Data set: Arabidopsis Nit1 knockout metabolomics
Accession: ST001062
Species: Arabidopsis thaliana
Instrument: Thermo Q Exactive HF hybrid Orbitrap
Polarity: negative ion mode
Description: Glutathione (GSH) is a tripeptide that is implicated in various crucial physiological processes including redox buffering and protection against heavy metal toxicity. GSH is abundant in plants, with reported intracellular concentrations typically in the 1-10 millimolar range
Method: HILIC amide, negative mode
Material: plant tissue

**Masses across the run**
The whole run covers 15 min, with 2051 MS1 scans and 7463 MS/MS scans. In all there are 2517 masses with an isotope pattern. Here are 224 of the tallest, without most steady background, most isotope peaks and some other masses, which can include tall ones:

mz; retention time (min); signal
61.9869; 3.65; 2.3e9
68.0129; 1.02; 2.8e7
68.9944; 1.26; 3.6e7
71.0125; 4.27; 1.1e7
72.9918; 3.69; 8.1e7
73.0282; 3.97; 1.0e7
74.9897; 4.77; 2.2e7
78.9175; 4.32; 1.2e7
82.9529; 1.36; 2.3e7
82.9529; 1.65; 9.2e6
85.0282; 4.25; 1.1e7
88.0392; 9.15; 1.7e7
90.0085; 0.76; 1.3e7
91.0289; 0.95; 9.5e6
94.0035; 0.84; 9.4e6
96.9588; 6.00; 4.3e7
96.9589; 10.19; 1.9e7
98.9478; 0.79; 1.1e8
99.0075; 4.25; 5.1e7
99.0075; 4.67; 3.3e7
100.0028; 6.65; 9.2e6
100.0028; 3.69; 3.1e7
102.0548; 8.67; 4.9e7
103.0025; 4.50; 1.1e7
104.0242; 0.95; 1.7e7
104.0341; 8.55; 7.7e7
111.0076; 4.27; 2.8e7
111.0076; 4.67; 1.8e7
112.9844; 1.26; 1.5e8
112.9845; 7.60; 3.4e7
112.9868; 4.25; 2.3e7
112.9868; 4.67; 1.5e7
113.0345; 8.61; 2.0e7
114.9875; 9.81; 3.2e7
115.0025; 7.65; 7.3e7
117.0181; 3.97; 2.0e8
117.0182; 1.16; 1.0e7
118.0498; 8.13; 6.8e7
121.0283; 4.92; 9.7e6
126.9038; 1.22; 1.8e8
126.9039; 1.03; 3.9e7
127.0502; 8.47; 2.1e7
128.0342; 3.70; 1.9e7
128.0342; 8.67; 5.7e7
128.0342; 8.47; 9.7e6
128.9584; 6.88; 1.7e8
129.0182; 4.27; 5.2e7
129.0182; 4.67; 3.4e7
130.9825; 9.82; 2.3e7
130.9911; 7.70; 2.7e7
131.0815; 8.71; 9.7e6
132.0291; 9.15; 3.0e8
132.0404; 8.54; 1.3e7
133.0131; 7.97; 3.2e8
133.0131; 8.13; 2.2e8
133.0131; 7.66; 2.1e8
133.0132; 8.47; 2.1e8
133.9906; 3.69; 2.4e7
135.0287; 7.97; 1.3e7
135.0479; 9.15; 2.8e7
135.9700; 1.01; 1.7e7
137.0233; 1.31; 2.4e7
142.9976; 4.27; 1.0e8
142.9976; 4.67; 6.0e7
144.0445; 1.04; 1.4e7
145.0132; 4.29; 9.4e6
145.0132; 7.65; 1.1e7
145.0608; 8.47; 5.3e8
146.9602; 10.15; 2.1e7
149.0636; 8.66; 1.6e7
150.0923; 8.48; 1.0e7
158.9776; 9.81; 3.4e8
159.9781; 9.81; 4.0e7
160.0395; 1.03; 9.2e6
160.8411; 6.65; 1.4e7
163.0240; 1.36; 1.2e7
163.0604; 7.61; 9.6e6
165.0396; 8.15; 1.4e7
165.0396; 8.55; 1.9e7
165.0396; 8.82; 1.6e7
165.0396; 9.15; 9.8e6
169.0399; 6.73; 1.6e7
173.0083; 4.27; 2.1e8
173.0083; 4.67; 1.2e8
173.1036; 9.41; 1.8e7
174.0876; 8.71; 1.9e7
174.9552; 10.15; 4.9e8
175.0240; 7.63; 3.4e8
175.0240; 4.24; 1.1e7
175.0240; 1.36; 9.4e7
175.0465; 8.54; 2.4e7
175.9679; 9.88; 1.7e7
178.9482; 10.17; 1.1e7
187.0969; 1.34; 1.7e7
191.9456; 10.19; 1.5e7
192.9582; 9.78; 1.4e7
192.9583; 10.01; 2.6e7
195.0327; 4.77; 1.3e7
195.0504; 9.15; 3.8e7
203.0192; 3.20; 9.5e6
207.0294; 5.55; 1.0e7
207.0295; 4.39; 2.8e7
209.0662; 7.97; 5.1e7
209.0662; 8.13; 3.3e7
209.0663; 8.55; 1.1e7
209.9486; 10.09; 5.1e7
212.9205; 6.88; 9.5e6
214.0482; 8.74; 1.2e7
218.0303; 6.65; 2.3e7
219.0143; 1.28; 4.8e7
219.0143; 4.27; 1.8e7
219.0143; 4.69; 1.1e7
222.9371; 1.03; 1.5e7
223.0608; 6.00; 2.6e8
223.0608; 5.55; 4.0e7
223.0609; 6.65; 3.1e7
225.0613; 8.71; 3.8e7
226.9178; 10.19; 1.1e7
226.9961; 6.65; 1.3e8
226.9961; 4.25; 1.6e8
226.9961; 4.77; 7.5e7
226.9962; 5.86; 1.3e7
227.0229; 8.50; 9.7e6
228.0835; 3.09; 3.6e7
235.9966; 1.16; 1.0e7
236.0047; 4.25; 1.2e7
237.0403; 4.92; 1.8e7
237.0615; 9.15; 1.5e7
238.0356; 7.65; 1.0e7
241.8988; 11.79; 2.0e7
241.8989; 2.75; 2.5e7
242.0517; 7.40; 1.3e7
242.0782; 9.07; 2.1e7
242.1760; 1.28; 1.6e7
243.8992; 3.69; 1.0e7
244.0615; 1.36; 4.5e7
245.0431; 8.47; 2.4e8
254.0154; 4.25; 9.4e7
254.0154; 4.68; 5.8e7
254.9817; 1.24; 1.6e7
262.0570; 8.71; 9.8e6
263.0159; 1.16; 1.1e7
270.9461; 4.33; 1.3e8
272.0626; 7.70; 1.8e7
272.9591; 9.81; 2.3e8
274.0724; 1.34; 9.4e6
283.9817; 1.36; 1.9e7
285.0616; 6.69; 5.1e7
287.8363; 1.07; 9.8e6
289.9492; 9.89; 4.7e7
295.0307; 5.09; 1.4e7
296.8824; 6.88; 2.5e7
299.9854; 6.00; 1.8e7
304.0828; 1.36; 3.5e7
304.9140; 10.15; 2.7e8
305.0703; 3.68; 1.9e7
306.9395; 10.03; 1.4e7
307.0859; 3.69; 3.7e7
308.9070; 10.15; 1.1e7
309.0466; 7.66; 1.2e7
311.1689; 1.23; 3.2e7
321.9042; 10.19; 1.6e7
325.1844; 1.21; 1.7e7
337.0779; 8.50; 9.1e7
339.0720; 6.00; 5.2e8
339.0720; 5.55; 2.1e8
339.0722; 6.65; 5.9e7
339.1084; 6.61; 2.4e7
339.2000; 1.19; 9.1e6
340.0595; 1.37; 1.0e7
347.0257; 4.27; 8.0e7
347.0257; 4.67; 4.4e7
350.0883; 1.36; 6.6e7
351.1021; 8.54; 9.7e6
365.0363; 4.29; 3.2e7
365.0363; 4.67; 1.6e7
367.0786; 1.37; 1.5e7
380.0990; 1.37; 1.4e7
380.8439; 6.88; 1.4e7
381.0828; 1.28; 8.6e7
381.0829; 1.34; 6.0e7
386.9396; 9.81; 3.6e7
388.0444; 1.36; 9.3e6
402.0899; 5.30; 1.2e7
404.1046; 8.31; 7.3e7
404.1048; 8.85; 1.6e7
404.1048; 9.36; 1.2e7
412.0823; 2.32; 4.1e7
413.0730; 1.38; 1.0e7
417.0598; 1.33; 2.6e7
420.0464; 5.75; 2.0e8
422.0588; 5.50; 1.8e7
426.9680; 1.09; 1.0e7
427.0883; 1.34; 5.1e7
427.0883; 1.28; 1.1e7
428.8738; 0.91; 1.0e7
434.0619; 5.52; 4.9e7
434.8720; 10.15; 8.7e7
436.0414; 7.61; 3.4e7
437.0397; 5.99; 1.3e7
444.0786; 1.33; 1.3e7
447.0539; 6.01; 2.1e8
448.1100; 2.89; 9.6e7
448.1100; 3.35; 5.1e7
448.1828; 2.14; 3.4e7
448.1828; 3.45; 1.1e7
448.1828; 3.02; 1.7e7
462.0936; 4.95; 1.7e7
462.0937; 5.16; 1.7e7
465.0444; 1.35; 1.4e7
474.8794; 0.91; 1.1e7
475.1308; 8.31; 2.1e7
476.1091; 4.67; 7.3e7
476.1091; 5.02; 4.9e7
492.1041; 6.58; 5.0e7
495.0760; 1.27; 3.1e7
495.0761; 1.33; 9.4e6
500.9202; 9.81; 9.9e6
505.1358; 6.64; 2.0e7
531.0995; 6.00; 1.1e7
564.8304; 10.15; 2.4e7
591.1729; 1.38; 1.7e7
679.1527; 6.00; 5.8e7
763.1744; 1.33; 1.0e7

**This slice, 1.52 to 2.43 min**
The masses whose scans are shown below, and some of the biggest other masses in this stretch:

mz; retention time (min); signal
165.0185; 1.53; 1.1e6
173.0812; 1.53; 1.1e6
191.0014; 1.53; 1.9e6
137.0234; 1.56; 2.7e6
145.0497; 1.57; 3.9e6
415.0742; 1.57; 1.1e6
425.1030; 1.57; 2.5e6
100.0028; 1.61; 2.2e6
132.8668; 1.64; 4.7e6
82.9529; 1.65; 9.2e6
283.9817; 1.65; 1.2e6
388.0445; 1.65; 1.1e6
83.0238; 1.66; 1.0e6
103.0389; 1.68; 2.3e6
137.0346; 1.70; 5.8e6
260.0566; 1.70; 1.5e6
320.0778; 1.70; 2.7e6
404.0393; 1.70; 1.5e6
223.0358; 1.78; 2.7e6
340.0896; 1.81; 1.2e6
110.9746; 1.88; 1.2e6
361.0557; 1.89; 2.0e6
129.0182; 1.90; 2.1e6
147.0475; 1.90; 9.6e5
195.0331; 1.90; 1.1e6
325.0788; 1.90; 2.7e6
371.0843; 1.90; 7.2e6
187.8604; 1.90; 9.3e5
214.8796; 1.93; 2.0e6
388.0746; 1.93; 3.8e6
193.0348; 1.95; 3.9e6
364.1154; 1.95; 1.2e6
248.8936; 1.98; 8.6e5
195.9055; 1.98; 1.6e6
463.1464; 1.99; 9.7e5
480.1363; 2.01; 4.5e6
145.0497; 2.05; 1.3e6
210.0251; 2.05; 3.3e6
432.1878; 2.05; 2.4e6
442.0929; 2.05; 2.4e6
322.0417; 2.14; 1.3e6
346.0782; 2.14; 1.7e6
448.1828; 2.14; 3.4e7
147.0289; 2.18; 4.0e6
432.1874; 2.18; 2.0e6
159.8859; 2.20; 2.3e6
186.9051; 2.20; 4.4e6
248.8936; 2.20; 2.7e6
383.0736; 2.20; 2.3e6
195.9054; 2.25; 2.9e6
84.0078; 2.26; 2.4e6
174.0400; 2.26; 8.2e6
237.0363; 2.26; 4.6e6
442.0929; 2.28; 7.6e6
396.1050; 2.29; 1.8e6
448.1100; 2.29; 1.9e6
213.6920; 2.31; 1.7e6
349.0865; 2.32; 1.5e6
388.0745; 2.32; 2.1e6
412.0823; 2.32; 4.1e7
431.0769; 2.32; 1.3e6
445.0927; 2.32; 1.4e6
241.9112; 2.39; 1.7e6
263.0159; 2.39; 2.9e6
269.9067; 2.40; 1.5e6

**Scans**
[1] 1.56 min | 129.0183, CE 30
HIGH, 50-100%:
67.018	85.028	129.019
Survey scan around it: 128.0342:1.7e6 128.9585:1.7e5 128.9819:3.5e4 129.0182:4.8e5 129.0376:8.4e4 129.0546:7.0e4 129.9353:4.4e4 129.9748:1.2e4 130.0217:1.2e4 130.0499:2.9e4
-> Ion formula C5H5O4-; adduct and structure open. A better scan would help confirm this. Confidence 0.94.
Peak assignments:
  67.018 C4H3O- loss of CH2O3
  85.028 C4H5O2- loss of CO2
  129.019 C5H5O4- (precursor)

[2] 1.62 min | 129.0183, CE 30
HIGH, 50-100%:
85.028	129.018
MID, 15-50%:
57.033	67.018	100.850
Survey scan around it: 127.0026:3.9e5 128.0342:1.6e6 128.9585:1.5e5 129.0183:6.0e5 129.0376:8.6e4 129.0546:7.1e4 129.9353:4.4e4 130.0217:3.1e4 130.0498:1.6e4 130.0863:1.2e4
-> Ion formula probably C5H5O4-. Confidence 0.88.
Peak assignments:
  57.033 C3H5O- loss of C2O3
  67.018 C4H3O- loss of CH2O3
  85.028 C4H5O2- loss of CO2
  129.018 C5H5O4- (precursor)

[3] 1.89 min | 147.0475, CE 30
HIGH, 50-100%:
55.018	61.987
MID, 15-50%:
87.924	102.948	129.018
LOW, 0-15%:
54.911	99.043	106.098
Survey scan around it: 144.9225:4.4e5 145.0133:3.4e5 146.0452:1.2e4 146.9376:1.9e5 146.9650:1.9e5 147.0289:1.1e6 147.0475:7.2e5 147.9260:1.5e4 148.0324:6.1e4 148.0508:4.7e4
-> Ion formula probably C6H9O4-. What was isolated is the M+2 isotope of that ion. The spectrum may be mixed.

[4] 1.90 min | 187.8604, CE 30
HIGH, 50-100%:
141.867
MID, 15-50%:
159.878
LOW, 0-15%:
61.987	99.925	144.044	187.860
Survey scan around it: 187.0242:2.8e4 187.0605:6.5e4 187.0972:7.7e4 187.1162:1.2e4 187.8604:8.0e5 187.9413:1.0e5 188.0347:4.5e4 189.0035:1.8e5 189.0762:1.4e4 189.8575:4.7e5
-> Reads as inorganic or metal-containing ion. Confidence 0.80.

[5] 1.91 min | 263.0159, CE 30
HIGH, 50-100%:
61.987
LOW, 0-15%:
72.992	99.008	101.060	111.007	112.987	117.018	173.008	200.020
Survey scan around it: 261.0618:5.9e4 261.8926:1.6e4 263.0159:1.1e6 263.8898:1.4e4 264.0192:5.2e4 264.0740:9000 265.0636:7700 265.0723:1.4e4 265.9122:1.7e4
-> Ion formula probably C7H7N2O9-. Confidence 0.70.
Peak assignments:
  72.992 C2HO3- loss of C5H6N2O6
  99.008 C4H3O3- loss of C3H4N2O6
  112.987 C4HO4- loss of C3H6N2O5
  117.018 C4H5O4- loss of C3H2N2O5
  173.008 C6H5O6- loss of CH2N2O3

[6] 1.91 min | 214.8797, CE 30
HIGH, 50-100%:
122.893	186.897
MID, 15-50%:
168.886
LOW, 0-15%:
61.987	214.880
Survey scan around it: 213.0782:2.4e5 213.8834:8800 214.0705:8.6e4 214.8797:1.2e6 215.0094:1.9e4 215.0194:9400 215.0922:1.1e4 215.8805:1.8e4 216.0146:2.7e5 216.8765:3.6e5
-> Reads as inorganic or metal-containing ion. Confidence 0.80.

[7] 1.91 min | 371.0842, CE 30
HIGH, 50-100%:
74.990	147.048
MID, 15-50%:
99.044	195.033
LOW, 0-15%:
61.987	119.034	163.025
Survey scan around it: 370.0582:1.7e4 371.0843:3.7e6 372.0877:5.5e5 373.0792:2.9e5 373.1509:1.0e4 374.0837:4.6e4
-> Ion formula probably C13H23O8S2-. Confidence 0.79.
Peak assignments:
  74.990 C2H3OS-
  99.044 C5H7O2-
  147.048 C6H11O2S-
  163.025 C6H11OS2-
  195.033 C6H11O5S- loss of C7H12O3S

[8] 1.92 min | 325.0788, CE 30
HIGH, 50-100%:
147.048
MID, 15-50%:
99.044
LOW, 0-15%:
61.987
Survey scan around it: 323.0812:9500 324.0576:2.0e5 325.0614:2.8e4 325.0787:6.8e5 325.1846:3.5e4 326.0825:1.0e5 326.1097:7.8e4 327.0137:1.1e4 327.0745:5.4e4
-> Elutes with scan 7, and the two masses fit one molecule, C12H22O6S2, as [M+HCOO]- there and [M-H]- here. That would make the ion C12H21O6S2-.
Peak assignments:
  99.044 C5H7O2-
  147.048 C6H11O2S- loss of C6H10O4S

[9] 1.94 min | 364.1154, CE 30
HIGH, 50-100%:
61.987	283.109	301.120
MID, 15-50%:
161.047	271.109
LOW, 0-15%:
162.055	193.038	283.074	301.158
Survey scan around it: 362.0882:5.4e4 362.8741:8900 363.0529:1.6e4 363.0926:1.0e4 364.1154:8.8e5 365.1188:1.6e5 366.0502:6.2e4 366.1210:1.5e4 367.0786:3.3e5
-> Tentative formulas, best first: C14H23NO8P- 0.33. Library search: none.

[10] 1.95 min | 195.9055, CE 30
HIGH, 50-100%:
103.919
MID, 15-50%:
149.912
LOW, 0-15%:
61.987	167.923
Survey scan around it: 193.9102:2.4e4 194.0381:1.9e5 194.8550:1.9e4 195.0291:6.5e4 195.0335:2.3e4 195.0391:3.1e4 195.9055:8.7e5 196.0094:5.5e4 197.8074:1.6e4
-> Reads as inorganic or metal-containing ion. Confidence 0.80.

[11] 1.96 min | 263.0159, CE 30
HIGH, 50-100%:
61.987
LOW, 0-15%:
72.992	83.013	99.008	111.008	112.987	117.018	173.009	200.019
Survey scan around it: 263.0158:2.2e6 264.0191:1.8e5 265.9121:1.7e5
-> Ion formula probably C7H7N2O9-. Confidence 0.70.
Peak assignments:
  72.992 C2HO3- loss of C5H6N2O6
  99.008 C4H3O3- loss of C3H4N2O6
  112.987 C4HO4- loss of C3H6N2O5
  117.018 C4H5O4- loss of C3H2N2O5
  173.009 C6H5O6- loss of CH2N2O3

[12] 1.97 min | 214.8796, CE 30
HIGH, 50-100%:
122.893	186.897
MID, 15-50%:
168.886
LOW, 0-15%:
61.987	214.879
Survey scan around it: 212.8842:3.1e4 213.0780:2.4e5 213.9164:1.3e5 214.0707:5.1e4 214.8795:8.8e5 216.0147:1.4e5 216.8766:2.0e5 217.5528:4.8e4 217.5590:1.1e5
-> Reads as inorganic or metal-containing ion. Confidence 0.80.

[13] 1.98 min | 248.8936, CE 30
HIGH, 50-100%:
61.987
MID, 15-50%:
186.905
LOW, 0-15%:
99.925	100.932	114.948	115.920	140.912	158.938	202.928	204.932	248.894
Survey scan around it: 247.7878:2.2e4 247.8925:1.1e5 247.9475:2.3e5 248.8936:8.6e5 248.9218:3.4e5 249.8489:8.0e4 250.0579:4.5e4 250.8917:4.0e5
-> Reads as inorganic or metal-containing ion. Confidence 0.80.

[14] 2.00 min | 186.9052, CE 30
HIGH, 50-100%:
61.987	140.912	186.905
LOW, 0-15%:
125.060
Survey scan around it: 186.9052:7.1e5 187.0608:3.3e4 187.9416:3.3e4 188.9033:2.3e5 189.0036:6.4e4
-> Reads as inorganic or metal-containing ion. Confidence 0.80.

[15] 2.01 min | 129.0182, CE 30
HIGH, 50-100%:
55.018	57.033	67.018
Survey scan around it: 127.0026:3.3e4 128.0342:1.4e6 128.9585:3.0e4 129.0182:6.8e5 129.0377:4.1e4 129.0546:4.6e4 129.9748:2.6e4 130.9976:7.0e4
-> Ion formula probably C5H5O4-. Confidence 0.87.
Peak assignments:
  55.018 C3H3O- loss of C2H2O3
  57.033 C3H5O- loss of C2O3
  67.018 C4H3O- loss of CH2O3

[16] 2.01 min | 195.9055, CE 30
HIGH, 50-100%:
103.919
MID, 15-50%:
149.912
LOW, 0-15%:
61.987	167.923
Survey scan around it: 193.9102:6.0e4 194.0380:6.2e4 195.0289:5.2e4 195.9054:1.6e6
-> Reads as inorganic or metal-containing ion. Confidence 0.80.

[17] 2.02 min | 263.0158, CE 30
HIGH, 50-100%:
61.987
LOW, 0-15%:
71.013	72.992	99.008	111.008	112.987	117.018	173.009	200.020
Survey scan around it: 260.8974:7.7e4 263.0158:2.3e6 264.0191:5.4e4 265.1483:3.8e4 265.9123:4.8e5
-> Ion formula probably C7H7N2O9-. Confidence 0.70.
Peak assignments:
  72.992 C2HO3- loss of C5H6N2O6
  99.008 C4H3O3- loss of C3H4N2O6
  111.008 C5H3O3- loss of C2H4N2O6
  112.987 C4HO4- loss of C3H6N2O5
  117.018 C4H5O4- loss of C3H2N2O5
  173.009 C6H5O6- loss of CH2N2O3

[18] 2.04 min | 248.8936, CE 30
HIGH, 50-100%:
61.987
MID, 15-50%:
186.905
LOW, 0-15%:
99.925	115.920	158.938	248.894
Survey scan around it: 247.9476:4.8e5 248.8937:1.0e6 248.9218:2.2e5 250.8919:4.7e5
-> Reads as inorganic or metal-containing ion. Confidence 0.80.

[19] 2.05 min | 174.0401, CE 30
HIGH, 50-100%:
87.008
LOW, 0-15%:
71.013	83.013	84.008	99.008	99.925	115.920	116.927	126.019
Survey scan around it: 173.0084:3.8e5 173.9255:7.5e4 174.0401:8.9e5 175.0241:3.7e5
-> Ion formula probably C6H8NO5-. Confidence 0.67.
Peak assignments:
  84.008 C3H2NO2- loss of C3H6O3
  87.008 C3H3O3- loss of C3H5NO2
  99.008 C4H3O3- loss of C2H5NO2
  126.019 C5H4NO3- loss of CH4O2

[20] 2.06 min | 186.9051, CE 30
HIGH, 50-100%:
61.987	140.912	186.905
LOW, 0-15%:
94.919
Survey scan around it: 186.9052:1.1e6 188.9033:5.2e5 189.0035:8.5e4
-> Reads as inorganic or metal-containing ion. Confidence 0.80.

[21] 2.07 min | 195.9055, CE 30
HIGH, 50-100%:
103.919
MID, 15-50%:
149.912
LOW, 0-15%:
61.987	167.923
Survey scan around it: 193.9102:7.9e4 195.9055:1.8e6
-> Reads as inorganic or metal-containing ion. Confidence 0.80.

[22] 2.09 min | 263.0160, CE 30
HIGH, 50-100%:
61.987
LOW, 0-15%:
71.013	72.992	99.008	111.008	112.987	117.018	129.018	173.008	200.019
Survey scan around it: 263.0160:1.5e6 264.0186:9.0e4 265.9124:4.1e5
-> Ion formula probably C7H7N2O9-. Confidence 0.70.
Peak assignments:
  72.992 C2HO3- loss of C5H6N2O6
  99.008 C4H3O3- loss of C3H4N2O6
  111.008 C5H3O3- loss of C2H4N2O6
  112.987 C4HO4- loss of C3H6N2O5
  117.018 C4H5O4- loss of C3H2N2O5
  173.008 C6H5O6- loss of CH2N2O3

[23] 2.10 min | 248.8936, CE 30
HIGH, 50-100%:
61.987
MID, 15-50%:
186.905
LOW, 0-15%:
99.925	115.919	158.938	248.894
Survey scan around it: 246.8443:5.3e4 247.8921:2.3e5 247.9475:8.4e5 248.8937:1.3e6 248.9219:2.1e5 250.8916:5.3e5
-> Reads as inorganic or metal-containing ion. Confidence 0.80.

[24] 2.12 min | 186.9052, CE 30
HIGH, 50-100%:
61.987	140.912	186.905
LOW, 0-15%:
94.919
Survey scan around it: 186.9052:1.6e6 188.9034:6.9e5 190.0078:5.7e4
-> Reads as inorganic or metal-containing ion. Confidence 0.80.

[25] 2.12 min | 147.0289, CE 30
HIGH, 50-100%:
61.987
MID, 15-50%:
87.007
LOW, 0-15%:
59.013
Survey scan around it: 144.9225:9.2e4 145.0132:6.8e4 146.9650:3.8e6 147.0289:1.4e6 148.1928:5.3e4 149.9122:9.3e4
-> Ion formula probably C5H7O5-. Some main peaks are unassigned, so the spectrum may be mixed. The spectrum may be mixed.

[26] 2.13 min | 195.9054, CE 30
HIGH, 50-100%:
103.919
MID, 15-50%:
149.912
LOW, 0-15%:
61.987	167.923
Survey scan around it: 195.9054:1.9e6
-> Reads as inorganic or metal-containing ion. Confidence 0.80.

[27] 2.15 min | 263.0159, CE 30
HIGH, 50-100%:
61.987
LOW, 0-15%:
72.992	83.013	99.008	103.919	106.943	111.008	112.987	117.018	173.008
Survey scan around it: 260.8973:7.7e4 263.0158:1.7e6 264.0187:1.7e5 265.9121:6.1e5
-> Ion formula probably C7H7N2O9-. Confidence 0.70.
Peak assignments:
  72.992 C2HO3- loss of C5H6N2O6
  99.008 C4H3O3- loss of C3H4N2O6
  111.008 C5H3O3- loss of C2H4N2O6
  112.987 C4HO4- loss of C3H6N2O5
  117.018 C4H5O4- loss of C3H2N2O5
  173.008 C6H5O6- loss of CH2N2O3

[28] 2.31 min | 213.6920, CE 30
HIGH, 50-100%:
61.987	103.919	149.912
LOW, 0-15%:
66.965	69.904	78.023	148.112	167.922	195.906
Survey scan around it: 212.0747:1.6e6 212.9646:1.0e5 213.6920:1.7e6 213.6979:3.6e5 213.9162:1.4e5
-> Reads as inorganic or metal-containing ion. Confidence 0.80.

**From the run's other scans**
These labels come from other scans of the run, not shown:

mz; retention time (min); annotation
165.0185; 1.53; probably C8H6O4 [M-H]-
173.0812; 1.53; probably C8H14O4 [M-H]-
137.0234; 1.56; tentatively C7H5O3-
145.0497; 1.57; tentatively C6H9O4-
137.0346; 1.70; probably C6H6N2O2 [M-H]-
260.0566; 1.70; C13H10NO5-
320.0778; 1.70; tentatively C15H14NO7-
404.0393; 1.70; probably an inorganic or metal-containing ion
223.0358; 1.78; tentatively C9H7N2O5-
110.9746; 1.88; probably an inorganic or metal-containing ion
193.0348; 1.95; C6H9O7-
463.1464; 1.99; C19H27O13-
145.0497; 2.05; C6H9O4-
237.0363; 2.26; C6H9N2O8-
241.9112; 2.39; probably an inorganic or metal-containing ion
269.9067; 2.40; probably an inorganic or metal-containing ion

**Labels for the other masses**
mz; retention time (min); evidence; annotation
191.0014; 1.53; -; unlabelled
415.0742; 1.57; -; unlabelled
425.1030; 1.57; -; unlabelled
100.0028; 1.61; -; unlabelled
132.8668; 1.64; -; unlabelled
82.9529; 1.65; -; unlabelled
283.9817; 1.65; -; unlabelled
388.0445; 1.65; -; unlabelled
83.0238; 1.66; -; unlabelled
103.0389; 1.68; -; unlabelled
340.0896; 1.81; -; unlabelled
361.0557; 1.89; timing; probably [M+Cl]- of the molecule that gives 325.0788 (C12H22O6S2)
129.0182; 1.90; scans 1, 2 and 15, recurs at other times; probably C5H5O4- (perhaps background, or a peak's tail)
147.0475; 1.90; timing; probably an in-source fragment of the molecule that gives 325.0788 (C12H22O6S2)
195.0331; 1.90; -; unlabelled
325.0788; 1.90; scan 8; probably C12H22O6S2 [M-H]-
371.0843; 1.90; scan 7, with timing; probably [M+HCOO]- of the molecule that gives 325.0788 (C12H22O6S2)
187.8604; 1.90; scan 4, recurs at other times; probably an inorganic or metal-containing ion (perhaps background, or a peak's tail)
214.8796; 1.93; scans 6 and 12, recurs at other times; probably an inorganic or metal-containing ion (perhaps background, or a peak's tail)
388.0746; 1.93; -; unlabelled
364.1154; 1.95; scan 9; unlabelled
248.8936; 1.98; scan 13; probably an inorganic or metal-containing ion
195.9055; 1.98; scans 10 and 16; probably an inorganic or metal-containing ion
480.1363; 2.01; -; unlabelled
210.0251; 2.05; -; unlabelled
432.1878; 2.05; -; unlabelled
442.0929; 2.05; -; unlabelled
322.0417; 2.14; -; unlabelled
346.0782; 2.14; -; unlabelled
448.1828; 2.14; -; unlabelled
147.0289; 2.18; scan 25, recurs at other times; tentatively C5H7O5- (the spectrum may be mixed) (perhaps background, or a peak's tail)
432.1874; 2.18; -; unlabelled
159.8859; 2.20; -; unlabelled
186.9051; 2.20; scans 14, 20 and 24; probably an inorganic or metal-containing ion
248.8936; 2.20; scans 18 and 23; probably an inorganic or metal-containing ion
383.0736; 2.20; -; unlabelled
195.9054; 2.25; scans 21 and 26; probably an inorganic or metal-containing ion
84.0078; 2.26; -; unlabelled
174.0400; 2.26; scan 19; tentatively C6H8NO5-
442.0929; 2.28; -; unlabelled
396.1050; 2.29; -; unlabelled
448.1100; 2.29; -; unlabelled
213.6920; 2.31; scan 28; probably an inorganic or metal-containing ion
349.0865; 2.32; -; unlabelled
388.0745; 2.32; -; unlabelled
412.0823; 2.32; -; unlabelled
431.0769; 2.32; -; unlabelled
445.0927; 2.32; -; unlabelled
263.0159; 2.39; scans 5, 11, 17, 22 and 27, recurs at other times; tentatively C7H7N2O9- (perhaps background, or a peak's tail)

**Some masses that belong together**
- At 1.90 min, 4 masses probably come from one molecule, C12H22O6S2: 325.0788 [M-H]-, 371.0843 [M+HCOO]-, 361.0557 [M+Cl]- and 147.0475 fragment.